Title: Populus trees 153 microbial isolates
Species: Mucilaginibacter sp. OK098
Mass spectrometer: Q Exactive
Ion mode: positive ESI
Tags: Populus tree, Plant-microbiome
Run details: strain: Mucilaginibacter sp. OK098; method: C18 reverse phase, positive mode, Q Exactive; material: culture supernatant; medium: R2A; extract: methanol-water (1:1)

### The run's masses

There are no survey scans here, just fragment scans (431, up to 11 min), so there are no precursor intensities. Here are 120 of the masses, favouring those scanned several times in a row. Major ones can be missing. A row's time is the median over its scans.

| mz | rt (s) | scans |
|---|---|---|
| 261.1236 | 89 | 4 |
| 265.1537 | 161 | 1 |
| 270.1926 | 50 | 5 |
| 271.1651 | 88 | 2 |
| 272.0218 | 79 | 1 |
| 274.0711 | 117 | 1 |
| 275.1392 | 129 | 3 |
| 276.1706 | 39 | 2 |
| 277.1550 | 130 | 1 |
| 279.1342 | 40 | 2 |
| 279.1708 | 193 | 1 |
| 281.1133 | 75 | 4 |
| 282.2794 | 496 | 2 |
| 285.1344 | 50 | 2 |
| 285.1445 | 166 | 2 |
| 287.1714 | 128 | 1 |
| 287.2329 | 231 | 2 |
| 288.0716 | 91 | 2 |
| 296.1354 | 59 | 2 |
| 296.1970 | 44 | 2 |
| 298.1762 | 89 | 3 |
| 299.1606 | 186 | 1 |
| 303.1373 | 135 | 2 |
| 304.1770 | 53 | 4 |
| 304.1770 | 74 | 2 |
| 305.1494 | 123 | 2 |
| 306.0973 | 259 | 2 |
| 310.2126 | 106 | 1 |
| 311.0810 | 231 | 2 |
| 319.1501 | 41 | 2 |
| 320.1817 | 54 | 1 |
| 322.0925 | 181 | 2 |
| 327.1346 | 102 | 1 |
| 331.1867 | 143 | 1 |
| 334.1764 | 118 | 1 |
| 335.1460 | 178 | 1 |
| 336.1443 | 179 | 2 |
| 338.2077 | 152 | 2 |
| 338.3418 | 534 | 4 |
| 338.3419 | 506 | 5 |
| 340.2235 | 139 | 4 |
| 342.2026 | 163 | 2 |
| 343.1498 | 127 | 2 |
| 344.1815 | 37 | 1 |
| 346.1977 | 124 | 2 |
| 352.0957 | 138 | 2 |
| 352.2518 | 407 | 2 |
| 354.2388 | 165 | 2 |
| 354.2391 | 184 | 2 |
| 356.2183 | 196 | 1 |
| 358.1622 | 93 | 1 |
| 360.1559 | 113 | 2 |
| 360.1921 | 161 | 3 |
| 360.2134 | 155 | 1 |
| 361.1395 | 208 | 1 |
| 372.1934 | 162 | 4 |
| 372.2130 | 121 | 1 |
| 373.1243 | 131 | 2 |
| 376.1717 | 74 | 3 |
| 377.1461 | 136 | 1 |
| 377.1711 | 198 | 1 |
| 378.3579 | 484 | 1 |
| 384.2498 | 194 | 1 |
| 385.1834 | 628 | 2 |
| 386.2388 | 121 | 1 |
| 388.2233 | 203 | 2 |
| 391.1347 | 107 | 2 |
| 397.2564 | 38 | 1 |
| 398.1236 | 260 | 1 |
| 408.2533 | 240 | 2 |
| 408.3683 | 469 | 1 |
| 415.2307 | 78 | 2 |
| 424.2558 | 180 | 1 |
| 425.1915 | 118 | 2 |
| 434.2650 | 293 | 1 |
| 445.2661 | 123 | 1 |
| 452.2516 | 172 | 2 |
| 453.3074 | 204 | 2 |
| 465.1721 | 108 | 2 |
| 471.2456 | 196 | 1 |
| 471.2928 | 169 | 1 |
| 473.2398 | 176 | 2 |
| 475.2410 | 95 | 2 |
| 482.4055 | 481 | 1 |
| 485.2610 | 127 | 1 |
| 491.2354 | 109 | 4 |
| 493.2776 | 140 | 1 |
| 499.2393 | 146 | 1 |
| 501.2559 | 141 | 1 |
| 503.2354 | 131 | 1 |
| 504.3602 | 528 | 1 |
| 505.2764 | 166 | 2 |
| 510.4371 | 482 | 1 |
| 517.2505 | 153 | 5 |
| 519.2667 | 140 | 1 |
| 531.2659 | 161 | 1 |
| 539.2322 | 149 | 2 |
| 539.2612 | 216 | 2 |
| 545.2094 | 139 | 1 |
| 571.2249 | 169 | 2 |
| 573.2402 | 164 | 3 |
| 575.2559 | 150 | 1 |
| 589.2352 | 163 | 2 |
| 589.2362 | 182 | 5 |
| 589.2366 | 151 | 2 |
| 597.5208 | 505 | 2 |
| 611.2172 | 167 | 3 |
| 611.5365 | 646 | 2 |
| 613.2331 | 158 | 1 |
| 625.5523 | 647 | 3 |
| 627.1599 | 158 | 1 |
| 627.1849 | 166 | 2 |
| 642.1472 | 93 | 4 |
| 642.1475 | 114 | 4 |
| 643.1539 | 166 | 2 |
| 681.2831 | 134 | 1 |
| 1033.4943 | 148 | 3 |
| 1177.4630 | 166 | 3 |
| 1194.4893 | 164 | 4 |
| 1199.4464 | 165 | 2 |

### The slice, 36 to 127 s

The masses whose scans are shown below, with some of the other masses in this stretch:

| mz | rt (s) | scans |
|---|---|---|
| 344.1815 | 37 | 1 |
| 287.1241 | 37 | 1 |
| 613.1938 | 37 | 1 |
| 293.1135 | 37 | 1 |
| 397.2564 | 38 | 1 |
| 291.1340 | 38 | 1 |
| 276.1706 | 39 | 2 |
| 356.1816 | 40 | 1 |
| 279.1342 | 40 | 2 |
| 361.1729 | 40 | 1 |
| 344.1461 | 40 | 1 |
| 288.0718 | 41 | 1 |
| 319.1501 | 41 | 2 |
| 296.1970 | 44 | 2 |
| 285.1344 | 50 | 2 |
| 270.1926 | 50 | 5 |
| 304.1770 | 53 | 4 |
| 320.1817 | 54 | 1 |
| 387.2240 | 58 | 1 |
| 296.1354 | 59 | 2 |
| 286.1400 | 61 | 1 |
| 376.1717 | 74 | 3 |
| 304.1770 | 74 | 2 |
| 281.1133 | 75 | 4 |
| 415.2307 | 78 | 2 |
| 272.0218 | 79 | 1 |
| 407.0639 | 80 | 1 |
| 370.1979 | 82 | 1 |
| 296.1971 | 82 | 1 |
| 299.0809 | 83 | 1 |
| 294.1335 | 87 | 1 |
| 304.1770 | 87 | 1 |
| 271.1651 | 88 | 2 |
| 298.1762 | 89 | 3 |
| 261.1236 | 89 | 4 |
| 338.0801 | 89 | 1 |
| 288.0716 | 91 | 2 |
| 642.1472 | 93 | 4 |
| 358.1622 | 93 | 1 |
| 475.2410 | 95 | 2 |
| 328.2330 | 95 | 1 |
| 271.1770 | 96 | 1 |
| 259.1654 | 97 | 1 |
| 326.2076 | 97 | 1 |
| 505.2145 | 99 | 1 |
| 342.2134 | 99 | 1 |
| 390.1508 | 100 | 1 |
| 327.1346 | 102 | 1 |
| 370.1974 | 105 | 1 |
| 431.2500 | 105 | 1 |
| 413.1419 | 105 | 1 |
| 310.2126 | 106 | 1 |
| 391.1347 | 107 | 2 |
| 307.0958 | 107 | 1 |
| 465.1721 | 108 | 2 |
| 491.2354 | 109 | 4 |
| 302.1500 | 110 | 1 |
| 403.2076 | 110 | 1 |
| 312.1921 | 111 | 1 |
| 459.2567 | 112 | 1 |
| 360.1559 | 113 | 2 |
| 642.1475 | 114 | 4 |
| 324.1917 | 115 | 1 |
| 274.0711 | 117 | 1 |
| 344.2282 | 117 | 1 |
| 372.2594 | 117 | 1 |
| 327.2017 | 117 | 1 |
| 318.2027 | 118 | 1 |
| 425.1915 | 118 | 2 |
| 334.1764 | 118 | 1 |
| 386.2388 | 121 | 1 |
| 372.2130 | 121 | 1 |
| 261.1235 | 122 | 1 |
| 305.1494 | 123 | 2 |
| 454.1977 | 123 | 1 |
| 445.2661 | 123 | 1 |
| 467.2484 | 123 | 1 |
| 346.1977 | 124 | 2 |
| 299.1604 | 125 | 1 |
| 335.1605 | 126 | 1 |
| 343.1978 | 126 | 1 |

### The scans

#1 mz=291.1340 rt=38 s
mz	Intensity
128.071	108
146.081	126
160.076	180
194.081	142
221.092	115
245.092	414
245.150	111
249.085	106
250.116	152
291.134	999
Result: Tentatively 2-(butanoylamino)-3-(5-hydroxy-1H-indol-3-yl)propanoic acid, CCCC(=O)NC(Cc1c[nH]c2ccc(O)cc12)C(=O)O or a related isomer (C15H18N2O4, [M+H]+).
Candidates for C15H18N2O4 [M+H]+, with the chance of each:
2-(butanoylamino)-3-(5-hydroxy-1H-indol-3-yl)propanoic acid, CCCC(=O)NC(Cc1c[nH]c2ccc(O)cc12)C(=O)O 0.43
other 0.57
Peaks:
291.134 precursor
245.092 C13H13N2O3+ loss of C2H6O
221.092 C11H13N2O3+ loss of C4H6O
194.081 C10H12NO3+ loss of C5H7NO
160.076 C10H10NO+ loss of C5H9NO3
146.081 C6H12NO3+ loss of C9H7NO
128.071 C6H10NO2+ loss of C9H9NO2

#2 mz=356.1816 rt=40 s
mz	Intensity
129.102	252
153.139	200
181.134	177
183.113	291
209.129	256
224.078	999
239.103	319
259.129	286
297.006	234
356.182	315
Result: C16H26N3O6+; most likely C16H25N3O6 as [M+H]+. No structure assigned.
Peaks:
356.182 precursor
259.129 C11H19N2O5+ loss of C5H7NO
239.103 C11H15N2O4+ loss of C5H11NO2
209.129 C11H17N2O2+ loss of C5H9NO4
183.113 C9H15N2O2+ loss of C7H11NO4
181.134 C10H17N2O+ loss of C6H9NO5
153.139 C9H17N2+
129.102 C6H13N2O+

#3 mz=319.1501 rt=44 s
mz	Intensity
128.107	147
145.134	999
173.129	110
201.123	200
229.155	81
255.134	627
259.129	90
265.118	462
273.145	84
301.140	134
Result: C13H23N2O7+; most likely C13H22N2O7 as [M+H]+. No structure assigned.
Peaks:
301.140 C13H21N2O6+ loss of H2O
273.145 C12H21N2O5+ loss of CH2O2
265.118 C13H17N2O4+ loss of 3 H2O
259.129 C11H19N2O5+ loss of C2H4O2
255.134 C12H19N2O4+ loss of CH2O2 + H2O
229.155 C11H21N2O3+ loss of C2H2O4
201.123 C9H17N2O3+ loss of C4H6O4
173.129 C8H17N2O2+ loss of C5H6O5
145.134 C7H17N2O+ loss of C6H6O6
128.107 C7H14NO+ loss of C6H9NO6

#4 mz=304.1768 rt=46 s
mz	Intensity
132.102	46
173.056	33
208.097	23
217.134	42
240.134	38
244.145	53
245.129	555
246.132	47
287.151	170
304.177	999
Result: Tentatively N=C(N)NCCCC1NC(=O)C(Cc2ccccc2)NC1=O or a related isomer (C15H21N5O2, [M+H]+). Class: Carboxylic acids and derivatives.
Peaks:
304.177 precursor
287.151 C15H19N4O2+ loss of NH3
245.129 C14H17N2O2+ loss of CH5N3
244.145 C14H18N3O+ loss of CH4N2O
217.134 C13H17N2O+ loss of C2H5N3O
132.102 C6H14NO2+ loss of C9H8N4

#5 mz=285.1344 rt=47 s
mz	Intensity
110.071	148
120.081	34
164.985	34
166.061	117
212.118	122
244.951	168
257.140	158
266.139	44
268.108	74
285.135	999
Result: Composition C15H17N4O2+; not identified further. Class: Carboxylic acids and derivatives.
Peaks:
285.135 precursor
268.108 C15H14N3O2+ loss of NH3
257.140 C14H17N4O+ loss of CO
212.118 C13H14N3+ loss of C2H3NO2
166.061 C7H8N3O2+ loss of C8H9N
120.081 C8H10N+ loss of C7H7N3O2
110.071 C5H8N3+ loss of C10H9NO2

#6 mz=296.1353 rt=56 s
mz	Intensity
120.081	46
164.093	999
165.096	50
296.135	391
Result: Tentatively n6-ethyladenosine, CCNc1ncnc2c1ncn2C1OC(CO)C(O)C1O or a related isomer (C12H17N5O4, [M+H]+).
Peaks:
296.135 precursor
164.093 C7H10N5+ loss of C5H8O4
120.081 C8H10N+ loss of C4H8N4O4

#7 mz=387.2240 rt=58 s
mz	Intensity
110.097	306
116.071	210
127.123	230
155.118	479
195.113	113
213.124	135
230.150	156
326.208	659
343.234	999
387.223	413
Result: C17H31N4O6+; most likely C17H30N4O6 as [M+H]+. No structure assigned. A better scan would help confirm this.
Peaks:
387.223 precursor
343.234 C16H31N4O4+ loss of CO2
326.208 C16H28N3O4+ loss of CH3NO2
230.150 C10H20N3O3+ loss of C7H11NO3
213.124 C10H17N2O3+ loss of C7H14N2O3
195.113 C10H15N2O2+ loss of C7H16N2O4
155.118 C8H15N2O+
127.123 C7H15N2+
116.071 C5H10NO2+
110.097 C7H12N+

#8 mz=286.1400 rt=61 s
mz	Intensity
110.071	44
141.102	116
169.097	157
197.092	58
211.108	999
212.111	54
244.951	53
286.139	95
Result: C12H20N3O5+; most likely C12H19N3O5 as [M+H]+. No structure assigned. Class: Carboxylic acids and derivatives.
Candidates for C12H19N3O5 [M+H]+, with the chance of each:
CC(C)CC1NC(=O)C(CC(=O)NCC(=O)O)NC1=O (in silico) 0.20
other 0.80
Peaks:
286.139 precursor
211.108 C10H15N2O3+ loss of C2H5NO2
197.092 C9H13N2O3+ loss of C3H7NO2
169.097 C8H13N2O2+ loss of C4H7NO3
141.102 C7H13N2O+ loss of C5H7NO4
110.071 C5H8N3+ loss of C7H12O5

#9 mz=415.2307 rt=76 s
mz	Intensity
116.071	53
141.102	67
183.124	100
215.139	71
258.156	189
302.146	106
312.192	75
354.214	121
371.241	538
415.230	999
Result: Mass differences fit CO2 to 371.241. By mass alone: 141.102 C7H13N2O+, 116.071 C5H10NO2+. Tentative formulas, best first: C17H31N6O6+ 0.47.

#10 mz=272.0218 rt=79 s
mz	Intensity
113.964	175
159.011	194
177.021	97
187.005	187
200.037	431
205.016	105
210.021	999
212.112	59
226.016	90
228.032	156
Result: Probably not a sample metabolite as such: iron adduct ion, FeC9H14NO5+. A better scan would help confirm this.

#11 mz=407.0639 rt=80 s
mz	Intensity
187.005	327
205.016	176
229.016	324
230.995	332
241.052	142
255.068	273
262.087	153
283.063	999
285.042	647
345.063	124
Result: Probably not a sample metabolite as such: iron adduct ion, FeC14H23O10+.

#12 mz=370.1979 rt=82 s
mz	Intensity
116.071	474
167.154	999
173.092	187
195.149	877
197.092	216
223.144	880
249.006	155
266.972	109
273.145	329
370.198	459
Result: Ion formula probably C17H28N3O6+.
Peaks:
370.198 precursor
273.145 C12H21N2O5+ loss of C5H7NO
223.144 C12H19N2O2+ loss of C5H9NO4
197.092 C9H13N2O3+ loss of C8H15NO3
195.149 C11H19N2O+ loss of C6H9NO5
173.092 C7H13N2O3+ loss of C10H15NO3
167.154 C10H19N2+
116.071 C5H10NO2+

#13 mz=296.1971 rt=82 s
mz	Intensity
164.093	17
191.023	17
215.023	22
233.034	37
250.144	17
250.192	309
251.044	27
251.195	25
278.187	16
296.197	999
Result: C15H26N3O3+; most likely C15H25N3O3 as [M+H]+. No structure assigned.
Candidates for C15H25N3O3 [M+H]+, with the chance of each:
His-C9:0, CCCCCCCCC(=O)NC(Cc1ncc[nH]1)C(=O)O 0.10
3-(1H-imidazol-5-yl)-2-(nonanoylamino)propanoic acid, CCCCCCCCC(=O)NC(Cc1cnc[nH]1)C(=O)O (in silico) 0.04
other 0.86
Peaks:
296.197 precursor
278.187 C15H24N3O2+ loss of H2O
250.192 C14H24N3O+ loss of CH2O2
250.144 C14H20NO3+ loss of CH6N2

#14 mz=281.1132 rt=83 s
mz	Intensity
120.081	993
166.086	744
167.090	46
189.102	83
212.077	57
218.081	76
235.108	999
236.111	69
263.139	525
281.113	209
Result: Likely Asp-Phe, NC(CC(=O)O)C(=O)NC(Cc1ccccc1)C(=O)O or a close isomer (C13H16N2O5, [M+H]+).
Peaks:
281.113 precursor
235.108 C12H15N2O3+ loss of CH2O2
218.081 C12H12NO3+ loss of CH5NO2
189.102 C11H13N2O+ loss of C2H4O4
166.086 C9H12NO2+ loss of C4H5NO3
120.081 C8H10N+ loss of C5H7NO5

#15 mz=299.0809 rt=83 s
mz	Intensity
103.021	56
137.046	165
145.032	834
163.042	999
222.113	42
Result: Tentatively 5'-Methylthioinosine, CSCC1OC(n2cnc3c(=O)[nH]cnc32)C(O)C1O or a related isomer (C11H14N4O4S, [M+H]+).
Candidates for C11H14N4O4S [M+H]+, with the chance of each:
5'-Methylthioinosine, CSCC1OC(n2cnc3c(=O)[nH]cnc32)C(O)C1O 0.26
CSC1OC(Cn2cnc3c(=O)[nH]cnc32)C(O)C1O 0.04
CSC1C(O)C(CO)OC1n1cnc2c(=O)[nH]cnc21 0.03
other 0.67
Peaks:
163.042 C6H11O3S+ loss of C5H4N4O
145.032 C6H9O2S+ loss of C5H6N4O2
137.046 C5H5N4O+ loss of C6H10O3S
103.021 C4H7OS+ loss of C7H8N4O3

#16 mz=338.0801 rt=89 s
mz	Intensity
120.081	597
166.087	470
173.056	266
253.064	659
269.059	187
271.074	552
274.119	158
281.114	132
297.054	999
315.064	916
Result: By mass alone: 173.056 C6H9N2O4+, 120.081 C8H10N+. Often a marker: 120.081 (phenylalanine immonium); isomers are possible.

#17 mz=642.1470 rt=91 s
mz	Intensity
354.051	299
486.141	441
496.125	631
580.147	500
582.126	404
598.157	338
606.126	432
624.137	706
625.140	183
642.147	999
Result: Mass differences fit H2O to 624.137, 2 H2O to 606.126, CO2 to 598.157, C2H4O2 to 582.126. Tentative formulas, best first: C25H31F3NO13S+ 0.50; C24H30F2NO17+ 0.50.

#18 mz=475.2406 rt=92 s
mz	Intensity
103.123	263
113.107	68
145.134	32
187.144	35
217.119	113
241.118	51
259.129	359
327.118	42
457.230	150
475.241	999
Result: C20H35N4O9+; most likely C20H34N4O9 as [M+H]+. No structure assigned.
Peaks:
475.241 precursor
457.230 C20H33N4O8+ loss of H2O
327.118 C14H19N2O7+ loss of C6H16N2O2
259.129 C11H19N2O5+
241.118 C11H17N2O4+
217.119 C9H17N2O4+
187.144 C9H19N2O2+
145.134 C7H17N2O+
113.107 C6H13N2+
103.123 C5H15N2+

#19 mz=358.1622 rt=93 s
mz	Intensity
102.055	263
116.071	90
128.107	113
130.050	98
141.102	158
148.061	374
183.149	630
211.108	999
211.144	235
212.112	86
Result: Ion formula probably C15H24N3O7+.
Peaks:
211.144 C11H19N2O2+ loss of C4H5NO5
211.108 C10H15N2O3+ loss of C5H9NO4
183.149 C10H19N2O+ loss of C5H5NO6
148.061 C5H10NO4+
141.102 C7H13N2O+
130.050 C5H8NO3+
128.107 C7H14NO+
116.071 C5H10NO2+
102.055 C4H8NO2+

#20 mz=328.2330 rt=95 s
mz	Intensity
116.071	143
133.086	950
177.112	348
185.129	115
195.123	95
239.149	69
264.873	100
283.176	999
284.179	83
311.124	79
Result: C14H34NO7+; most likely C14H30O7 as [M+NH4]+. No structure assigned. Class: Organooxygen compounds.
Candidates for C14H30O7 [M+NH4]+, with the chance of each:
CCOCCOCCOCCOCCOCCOCCO 0.47
other 0.53
Peaks:
283.176 C12H27O7+ loss of C2H7N
239.149 C10H23O6+ loss of C4H11NO
195.123 C8H19O5+ loss of C6H15NO2
177.112 C8H17O4+
133.086 C6H13O3+

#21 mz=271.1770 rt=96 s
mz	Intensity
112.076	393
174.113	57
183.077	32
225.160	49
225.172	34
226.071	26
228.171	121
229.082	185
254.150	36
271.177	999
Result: Ion formula probably C12H23N4O3+.
Peaks:
271.177 precursor
254.150 C12H20N3O3+ loss of NH3
228.171 C11H22N3O2+ loss of HNCO
225.172 C11H21N4O+ loss of CH2O2
183.077 C8H11N2O3+ loss of C4H12N2
174.113 C8H16NO3+ loss of C4H7N3
112.076 C6H10NO+ loss of C6H13N3O2

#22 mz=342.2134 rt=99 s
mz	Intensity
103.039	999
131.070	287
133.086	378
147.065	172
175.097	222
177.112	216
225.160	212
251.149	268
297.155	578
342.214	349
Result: Composition C15H28N5O4+; not identified further. A better scan would help confirm this.
Peaks:
342.214 precursor
297.155 C13H21N4O4+ loss of C2H7N
225.160 C12H21N2O2+ loss of C3H7N3O2
175.097 C8H15O4+ loss of C7H13N5
147.065 C6H11O4+ loss of C9H17N5
131.070 C6H11O3+
103.039 C4H7O3+

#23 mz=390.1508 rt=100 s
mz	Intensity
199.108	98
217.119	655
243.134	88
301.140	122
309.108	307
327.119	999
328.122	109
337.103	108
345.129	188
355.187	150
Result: C15H24N3O9+; most likely C15H23N3O9 as [M+H]+. No structure assigned.
Peaks:
345.129 C14H21N2O8+ loss of CH3NO
337.103 C15H17N2O7+ loss of 2 H2O + NH3
327.119 C14H19N2O7+ loss of CH5NO2
309.108 C14H17N2O6+
301.140 C13H21N2O6+ loss of C2H3NO3
243.134 C11H19N2O4+ loss of C4H5NO5
217.119 C9H17N2O4+ loss of C6H7NO5
199.108 C9H15N2O3+ loss of C6H9NO6

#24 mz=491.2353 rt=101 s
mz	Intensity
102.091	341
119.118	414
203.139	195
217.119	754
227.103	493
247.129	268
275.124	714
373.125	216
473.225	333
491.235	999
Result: C20H35N4O10+; most likely C20H34N4O10 as [M+H]+. No structure assigned.
Peaks:
491.235 precursor
473.225 C20H33N4O9+ loss of H2O
373.125 C15H21N2O9+ loss of C5H14N2O
275.124 C11H19N2O6+
247.129 C10H19N2O5+
227.103 C10H15N2O4+
217.119 C9H17N2O4+
203.139 C9H19N2O3+
119.118 C5H15N2O+
102.091 C5H12NO+

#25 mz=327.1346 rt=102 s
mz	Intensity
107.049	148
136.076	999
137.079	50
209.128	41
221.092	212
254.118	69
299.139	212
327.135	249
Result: Tentatively O=C1NC(Cc2ccc(O)cc2)C(=O)NC1Cc1ccc(O)cc1 or a related isomer (C18H18N2O4, [M+H]+).
Peaks:
327.135 precursor
299.139 C17H19N2O3+ loss of CO
254.118 C16H16NO2+ loss of C2H3NO2
221.092 C11H13N2O3+ loss of C7H6O
136.076 C8H10NO+ loss of C10H9NO3
107.049 C7H7O+

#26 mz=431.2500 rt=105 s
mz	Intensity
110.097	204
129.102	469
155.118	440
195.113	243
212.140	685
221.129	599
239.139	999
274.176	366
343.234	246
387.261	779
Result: C19H35N4O7+; most likely C19H34N4O7 as [M+H]+. No structure assigned. A better scan would help confirm this.
Peaks:
387.261 C18H35N4O5+ loss of CO2
343.234 C16H31N4O4+ loss of C3H4O3
274.176 C12H24N3O4+ loss of C7H11NO3
239.139 C12H19N2O3+ loss of C7H16N2O4
221.129 C12H17N2O2+
212.140 C10H18N3O2+
195.113 C10H15N2O2+
155.118 C8H15N2O+
129.102 C6H13N2O+
110.097 C7H12N+

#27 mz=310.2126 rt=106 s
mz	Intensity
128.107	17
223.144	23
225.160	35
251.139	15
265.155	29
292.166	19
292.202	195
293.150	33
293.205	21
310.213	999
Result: Composition C16H28N3O3+; not identified further.
Peaks:
310.213 precursor
292.202 C16H26N3O2+ loss of H2O
265.155 C14H21N2O3+ loss of C2H7N
251.139 C13H19N2O3+ loss of C3H9N
225.160 C12H21N2O2+ loss of C4H7NO
223.144 C12H19N2O2+ loss of C4H9NO
128.107 C7H14NO+ loss of C9H14N2O2

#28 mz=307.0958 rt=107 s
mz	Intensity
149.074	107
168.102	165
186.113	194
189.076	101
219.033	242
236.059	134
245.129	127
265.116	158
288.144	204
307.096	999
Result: Unknown.

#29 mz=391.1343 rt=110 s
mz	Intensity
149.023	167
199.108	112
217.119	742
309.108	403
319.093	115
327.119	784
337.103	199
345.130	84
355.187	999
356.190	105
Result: C15H23N2O10+; most likely C15H22N2O10 as [M+H]+. No structure assigned. Class: Carboxylic acids and derivatives.
Peaks:
345.130 C14H21N2O8+ loss of CH2O2
337.103 C15H17N2O7+ loss of 3 H2O
327.119 C14H19N2O7+ loss of CH2O2 + H2O
319.093 C15H15N2O6+
309.108 C14H17N2O6+
217.119 C9H17N2O4+ loss of C6H6O6
199.108 C9H15N2O3+ loss of C6H8O7
149.023 C8H5O3+

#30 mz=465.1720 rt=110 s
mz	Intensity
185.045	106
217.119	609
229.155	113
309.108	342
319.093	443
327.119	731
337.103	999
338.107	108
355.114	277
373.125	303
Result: C18H29N2O12+; most likely C18H28N2O12 as [M+H]+. No structure assigned.
Peaks:
373.125 C15H21N2O9+ loss of C3H8O3
355.114 C15H19N2O8+
337.103 C15H17N2O7+
327.119 C14H19N2O7+ loss of C4H10O5
319.093 C15H15N2O6+
229.155 C11H21N2O3+
217.119 C9H17N2O4+
185.045 C8H9O5+

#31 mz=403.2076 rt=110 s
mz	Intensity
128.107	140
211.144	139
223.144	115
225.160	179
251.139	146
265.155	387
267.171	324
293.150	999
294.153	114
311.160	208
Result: C18H31N2O8+; most likely C18H30N2O8 as [M+H]+. No structure assigned.
Peaks:
311.160 C15H23N2O5+ loss of C3H8O3
293.150 C15H21N2O4+
267.171 C14H23N2O3+ loss of C4H8O5
265.155 C14H21N2O3+ loss of C4H10O5
251.139 C13H19N2O3+ loss of C5H12O5
225.160 C12H21N2O2+ loss of C6H10O6
223.144 C12H19N2O2+ loss of C6H12O6
211.144 C11H19N2O2+ loss of C7H12O6
128.107 C7H14NO+

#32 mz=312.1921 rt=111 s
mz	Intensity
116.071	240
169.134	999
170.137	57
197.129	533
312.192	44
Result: Tentatively Pro-Val-Pro, CC(C)C(NC(=O)C1CCCN1)C(=O)N1CCCC1C(=O)O or a related isomer (C15H25N3O4, [M+H]+).
Candidates for C15H25N3O4 [M+H]+, with the chance of each:
Pro-Val-Pro, CC(C)C(NC(=O)C1CCCN1)C(=O)N1CCCC1C(=O)O 0.30
Val-pro-pro, CC(C)C(N)C(=O)N1CCCC1C(=O)N1CCCC1C(=O)O 0.11
other 0.59
Peaks:
312.192 precursor
197.129 C10H17N2O2+ loss of C5H9NO2
169.134 C9H17N2O+ loss of C6H9NO3
116.071 C5H10NO2+ loss of C10H16N2O2

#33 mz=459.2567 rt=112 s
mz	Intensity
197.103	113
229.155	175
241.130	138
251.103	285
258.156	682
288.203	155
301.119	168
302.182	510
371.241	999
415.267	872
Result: Mass differences fit CO2 to 415.267.

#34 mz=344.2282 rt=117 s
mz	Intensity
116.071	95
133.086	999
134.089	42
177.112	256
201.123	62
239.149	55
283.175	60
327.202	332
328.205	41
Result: Likely heptaethylene glycol, OCCOCCOCCOCCOCCOCCOCCO (C14H30O8, [M+NH4]+). Class: Organooxygen compounds.
Candidates for C14H30O8 [M+NH4]+, with the chance of each:
heptaethylene glycol, OCCOCCOCCOCCOCCOCCOCCO 0.80
other 0.20
Peaks:
327.202 C14H31O8+ loss of NH3
283.175 C12H27O7+ loss of C2H7NO
239.149 C10H23O6+ loss of C4H11NO2
177.112 C8H17O4+
133.086 C6H13O3+

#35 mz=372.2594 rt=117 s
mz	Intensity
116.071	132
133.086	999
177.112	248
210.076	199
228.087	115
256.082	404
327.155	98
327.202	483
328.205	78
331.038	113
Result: Mass differences fit C2H7N to 327.202. By mass alone: 133.086 C6H13O3+, 116.071 C5H10NO2+. Often a marker: 133.086 (polyethylene glycol unit); isomers are possible.

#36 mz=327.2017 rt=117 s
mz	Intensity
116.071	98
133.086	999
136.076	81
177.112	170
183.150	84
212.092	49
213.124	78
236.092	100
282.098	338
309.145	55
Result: Elutes with scan 34, and the two masses fit one molecule, C14H30O8, as [M+NH4]+ there and [M+H]+ here. Tentatively heptaethylene glycol, OCCOCCOCCOCCOCCOCCOCCO (C14H30O8, [M+H]+).
Candidates for C14H30O8 [M+H]+, with the chance of each:
heptaethylene glycol, OCCOCCOCCOCCOCCOCCOCCO 0.62
other 0.38
Peaks:
177.112 C8H17O4+ loss of C6H14O4
133.086 C6H13O3+ loss of C8H18O5

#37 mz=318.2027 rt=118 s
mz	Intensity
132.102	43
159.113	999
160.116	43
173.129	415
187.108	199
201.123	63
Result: C14H28N3O5+; most likely C14H27N3O5 as [M+H]+. No structure assigned. Class: Carboxylic acids and derivatives.
Candidates for C14H27N3O5 [M+H]+, with the chance of each:
Ser-Val-Leu, CC(C)CC(NC(=O)C(NC(=O)C(N)CO)C(C)C)C(=O)O 0.25
Ser-Val-Ile, CCC(C)C(NC(=O)C(NC(=O)C(N)CO)C(C)C)C(=O)O 0.12
other 0.63
Peaks:
201.123 C9H17N2O3+ loss of C5H11NO2
187.108 C8H15N2O3+ loss of C6H13NO2
173.129 C8H17N2O2+ loss of C6H11NO3
159.113 C7H15N2O2+ loss of C7H13NO3
132.102 C6H14NO2+ loss of C8H14N2O3

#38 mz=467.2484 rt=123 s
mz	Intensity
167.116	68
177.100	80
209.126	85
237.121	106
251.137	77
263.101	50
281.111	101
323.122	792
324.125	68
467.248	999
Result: C20H36N4NaO7+; most likely C20H36N4O7 as [M+Na]+. No structure assigned. This ion alone may not settle the call.
Peaks:
467.248 precursor
323.122 C13H20N2NaO6+ loss of C7H16N2O
281.111 C11H18N2NaO5+ loss of C9H18N2O2
263.101 C11H16N2NaO4+
251.137 C11H20N2NaO3+
237.121 C10H18N2NaO3+
209.126 C9H18N2NaO2+
177.100 C8H14N2NaO+
167.116 C7H16N2NaO+

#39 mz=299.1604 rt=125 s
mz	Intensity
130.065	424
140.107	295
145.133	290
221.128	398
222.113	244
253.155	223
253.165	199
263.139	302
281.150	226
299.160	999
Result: Composition C14H23N2O5+; not identified further.
Peaks:
299.160 precursor
281.150 C14H21N2O4+ loss of H2O
263.139 C14H19N2O3+ loss of 2 H2O
253.155 C13H21N2O3+ loss of CH2O2
222.113 C12H16NO3+ loss of C2H7NO2
221.128 C12H17N2O2+ loss of C2H6O3
145.133 C7H17N2O+ loss of C7H6O4
140.107 C8H14NO+ loss of C6H9NO4
130.065 C9H8N+

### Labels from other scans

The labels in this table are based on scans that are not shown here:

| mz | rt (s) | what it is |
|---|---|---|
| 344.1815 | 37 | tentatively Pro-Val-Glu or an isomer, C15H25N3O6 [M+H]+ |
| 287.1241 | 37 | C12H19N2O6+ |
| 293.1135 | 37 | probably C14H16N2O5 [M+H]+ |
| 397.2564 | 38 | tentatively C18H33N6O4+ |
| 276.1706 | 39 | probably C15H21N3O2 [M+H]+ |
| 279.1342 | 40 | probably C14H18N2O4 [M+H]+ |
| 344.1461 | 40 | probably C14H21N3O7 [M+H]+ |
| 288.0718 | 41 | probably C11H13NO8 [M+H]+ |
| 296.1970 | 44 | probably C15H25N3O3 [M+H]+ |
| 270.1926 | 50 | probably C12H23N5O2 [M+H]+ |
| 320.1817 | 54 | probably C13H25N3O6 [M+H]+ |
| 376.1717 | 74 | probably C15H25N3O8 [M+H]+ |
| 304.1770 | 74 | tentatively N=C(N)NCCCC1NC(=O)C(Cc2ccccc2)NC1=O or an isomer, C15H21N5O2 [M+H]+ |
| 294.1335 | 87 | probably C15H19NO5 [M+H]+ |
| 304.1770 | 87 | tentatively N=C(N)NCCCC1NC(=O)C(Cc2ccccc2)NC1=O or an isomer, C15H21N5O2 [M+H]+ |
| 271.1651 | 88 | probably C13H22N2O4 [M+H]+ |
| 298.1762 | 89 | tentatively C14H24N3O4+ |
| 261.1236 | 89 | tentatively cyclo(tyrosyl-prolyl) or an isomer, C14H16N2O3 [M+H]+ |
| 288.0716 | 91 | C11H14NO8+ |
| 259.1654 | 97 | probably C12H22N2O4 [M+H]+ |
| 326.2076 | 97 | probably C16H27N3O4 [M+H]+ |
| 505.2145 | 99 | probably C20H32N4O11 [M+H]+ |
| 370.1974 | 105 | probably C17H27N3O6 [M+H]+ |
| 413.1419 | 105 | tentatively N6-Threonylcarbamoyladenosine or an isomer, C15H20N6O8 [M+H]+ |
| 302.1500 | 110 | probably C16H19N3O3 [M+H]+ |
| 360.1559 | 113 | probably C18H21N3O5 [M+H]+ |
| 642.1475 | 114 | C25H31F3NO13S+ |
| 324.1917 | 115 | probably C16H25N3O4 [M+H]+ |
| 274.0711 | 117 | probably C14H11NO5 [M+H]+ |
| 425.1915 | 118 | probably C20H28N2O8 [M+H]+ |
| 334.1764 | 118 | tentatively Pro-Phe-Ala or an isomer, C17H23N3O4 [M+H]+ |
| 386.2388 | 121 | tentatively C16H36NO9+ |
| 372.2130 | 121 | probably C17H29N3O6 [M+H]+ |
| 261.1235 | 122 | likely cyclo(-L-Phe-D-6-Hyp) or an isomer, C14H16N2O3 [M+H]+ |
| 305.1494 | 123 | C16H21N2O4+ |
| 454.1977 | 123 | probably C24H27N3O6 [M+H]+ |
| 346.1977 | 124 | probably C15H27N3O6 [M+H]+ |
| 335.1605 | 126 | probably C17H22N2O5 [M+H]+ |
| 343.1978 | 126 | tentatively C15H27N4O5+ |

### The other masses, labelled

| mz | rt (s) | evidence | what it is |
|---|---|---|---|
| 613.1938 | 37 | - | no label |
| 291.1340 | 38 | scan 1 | tentatively 2-(butanoylamino)-3-(5-hydroxy-1H-indol-3-yl)propanoic acid or an isomer, C15H18N2O4 [M+H]+ |
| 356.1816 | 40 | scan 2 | probably C16H25N3O6 [M+H]+ |
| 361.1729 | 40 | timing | probably [M+NH4]+ of the molecule that gives 344.1461 (C14H21N3O7) |
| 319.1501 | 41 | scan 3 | probably C13H22N2O7 [M+H]+ |
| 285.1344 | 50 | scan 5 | C15H17N4O2+ |
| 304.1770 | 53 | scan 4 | tentatively N=C(N)NCCCC1NC(=O)C(Cc2ccccc2)NC1=O or an isomer, C15H21N5O2 [M+H]+ |
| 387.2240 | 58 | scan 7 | probably C17H30N4O6 [M+H]+ |
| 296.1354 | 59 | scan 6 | tentatively n6-ethyladenosine or an isomer, C12H17N5O4 [M+H]+ |
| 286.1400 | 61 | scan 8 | probably C12H19N3O5 [M+H]+ |
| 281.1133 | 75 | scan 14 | likely Asp-Phe or an isomer, C13H16N2O5 [M+H]+ |
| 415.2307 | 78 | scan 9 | no label |
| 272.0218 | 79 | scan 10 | probably an iron adduct ion |
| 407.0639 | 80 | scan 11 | probably an iron adduct ion |
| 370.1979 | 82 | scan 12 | tentatively C17H28N3O6+ |
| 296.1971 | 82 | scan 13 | probably C15H25N3O3 [M+H]+ |
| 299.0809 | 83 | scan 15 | tentatively 5'-Methylthioinosine or an isomer, C11H14N4O4S [M+H]+ |
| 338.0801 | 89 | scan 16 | no label |
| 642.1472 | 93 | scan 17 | no label |
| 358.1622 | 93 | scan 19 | tentatively C15H24N3O7+ |
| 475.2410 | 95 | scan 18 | probably C20H34N4O9 [M+H]+ |
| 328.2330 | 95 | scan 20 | probably C14H30O7 [M+NH4]+ |
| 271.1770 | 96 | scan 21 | tentatively C12H23N4O3+ |
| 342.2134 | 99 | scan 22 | probably C15H28N5O4+ |
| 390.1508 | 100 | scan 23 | probably C15H23N3O9 [M+H]+ |
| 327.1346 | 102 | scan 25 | tentatively O=C1NC(Cc2ccc(O)cc2)C(=O)NC1Cc1ccc(O)cc1 or an isomer, C18H18N2O4 [M+H]+ |
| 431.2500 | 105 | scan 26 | probably C19H34N4O7 [M+H]+ |
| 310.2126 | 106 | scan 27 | C16H28N3O3+ |
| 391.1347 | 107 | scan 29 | probably C15H22N2O10 [M+H]+ |
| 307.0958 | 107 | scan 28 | no label |
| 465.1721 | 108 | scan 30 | probably C18H28N2O12 [M+H]+ |
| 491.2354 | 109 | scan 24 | probably C20H34N4O10 [M+H]+ |
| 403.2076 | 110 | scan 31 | probably C18H30N2O8 [M+H]+ |
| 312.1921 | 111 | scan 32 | tentatively Pro-Val-Pro or an isomer, C15H25N3O4 [M+H]+ |
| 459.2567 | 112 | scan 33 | no label |
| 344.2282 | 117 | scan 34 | likely heptaethylene glycol, C14H30O8 [M+NH4]+, usually a lab contaminant |
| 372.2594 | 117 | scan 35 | no label |
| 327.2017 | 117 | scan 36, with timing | probably [M+H]+ of the molecule that gives 344.2282 (likely heptaethylene glycol), usually a lab contaminant |
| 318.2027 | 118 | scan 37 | probably C14H27N3O5 [M+H]+ |
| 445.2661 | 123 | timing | probably [M+H]+ of the molecule that gives 467.2484 (C20H36N4O7) |
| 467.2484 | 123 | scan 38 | probably C20H36N4O7 [M+Na]+ |
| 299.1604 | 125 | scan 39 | C14H23N2O5+ |

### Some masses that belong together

- At 40 s, 2 masses probably come from one molecule, C14H21N3O7: 344.1461 [M+H]+ and 361.1729 [M+NH4]+.
- At 117 s, 2 masses probably come from one molecule, likely heptaethylene glycol (C14H30O8), usually a lab contaminant: 344.2282 [M+NH4]+ and 327.2017 [M+H]+.
- At 123 s, 2 masses probably come from one molecule, C20H36N4O7: 467.2484 [M+Na]+ and 445.2661 [M+H]+.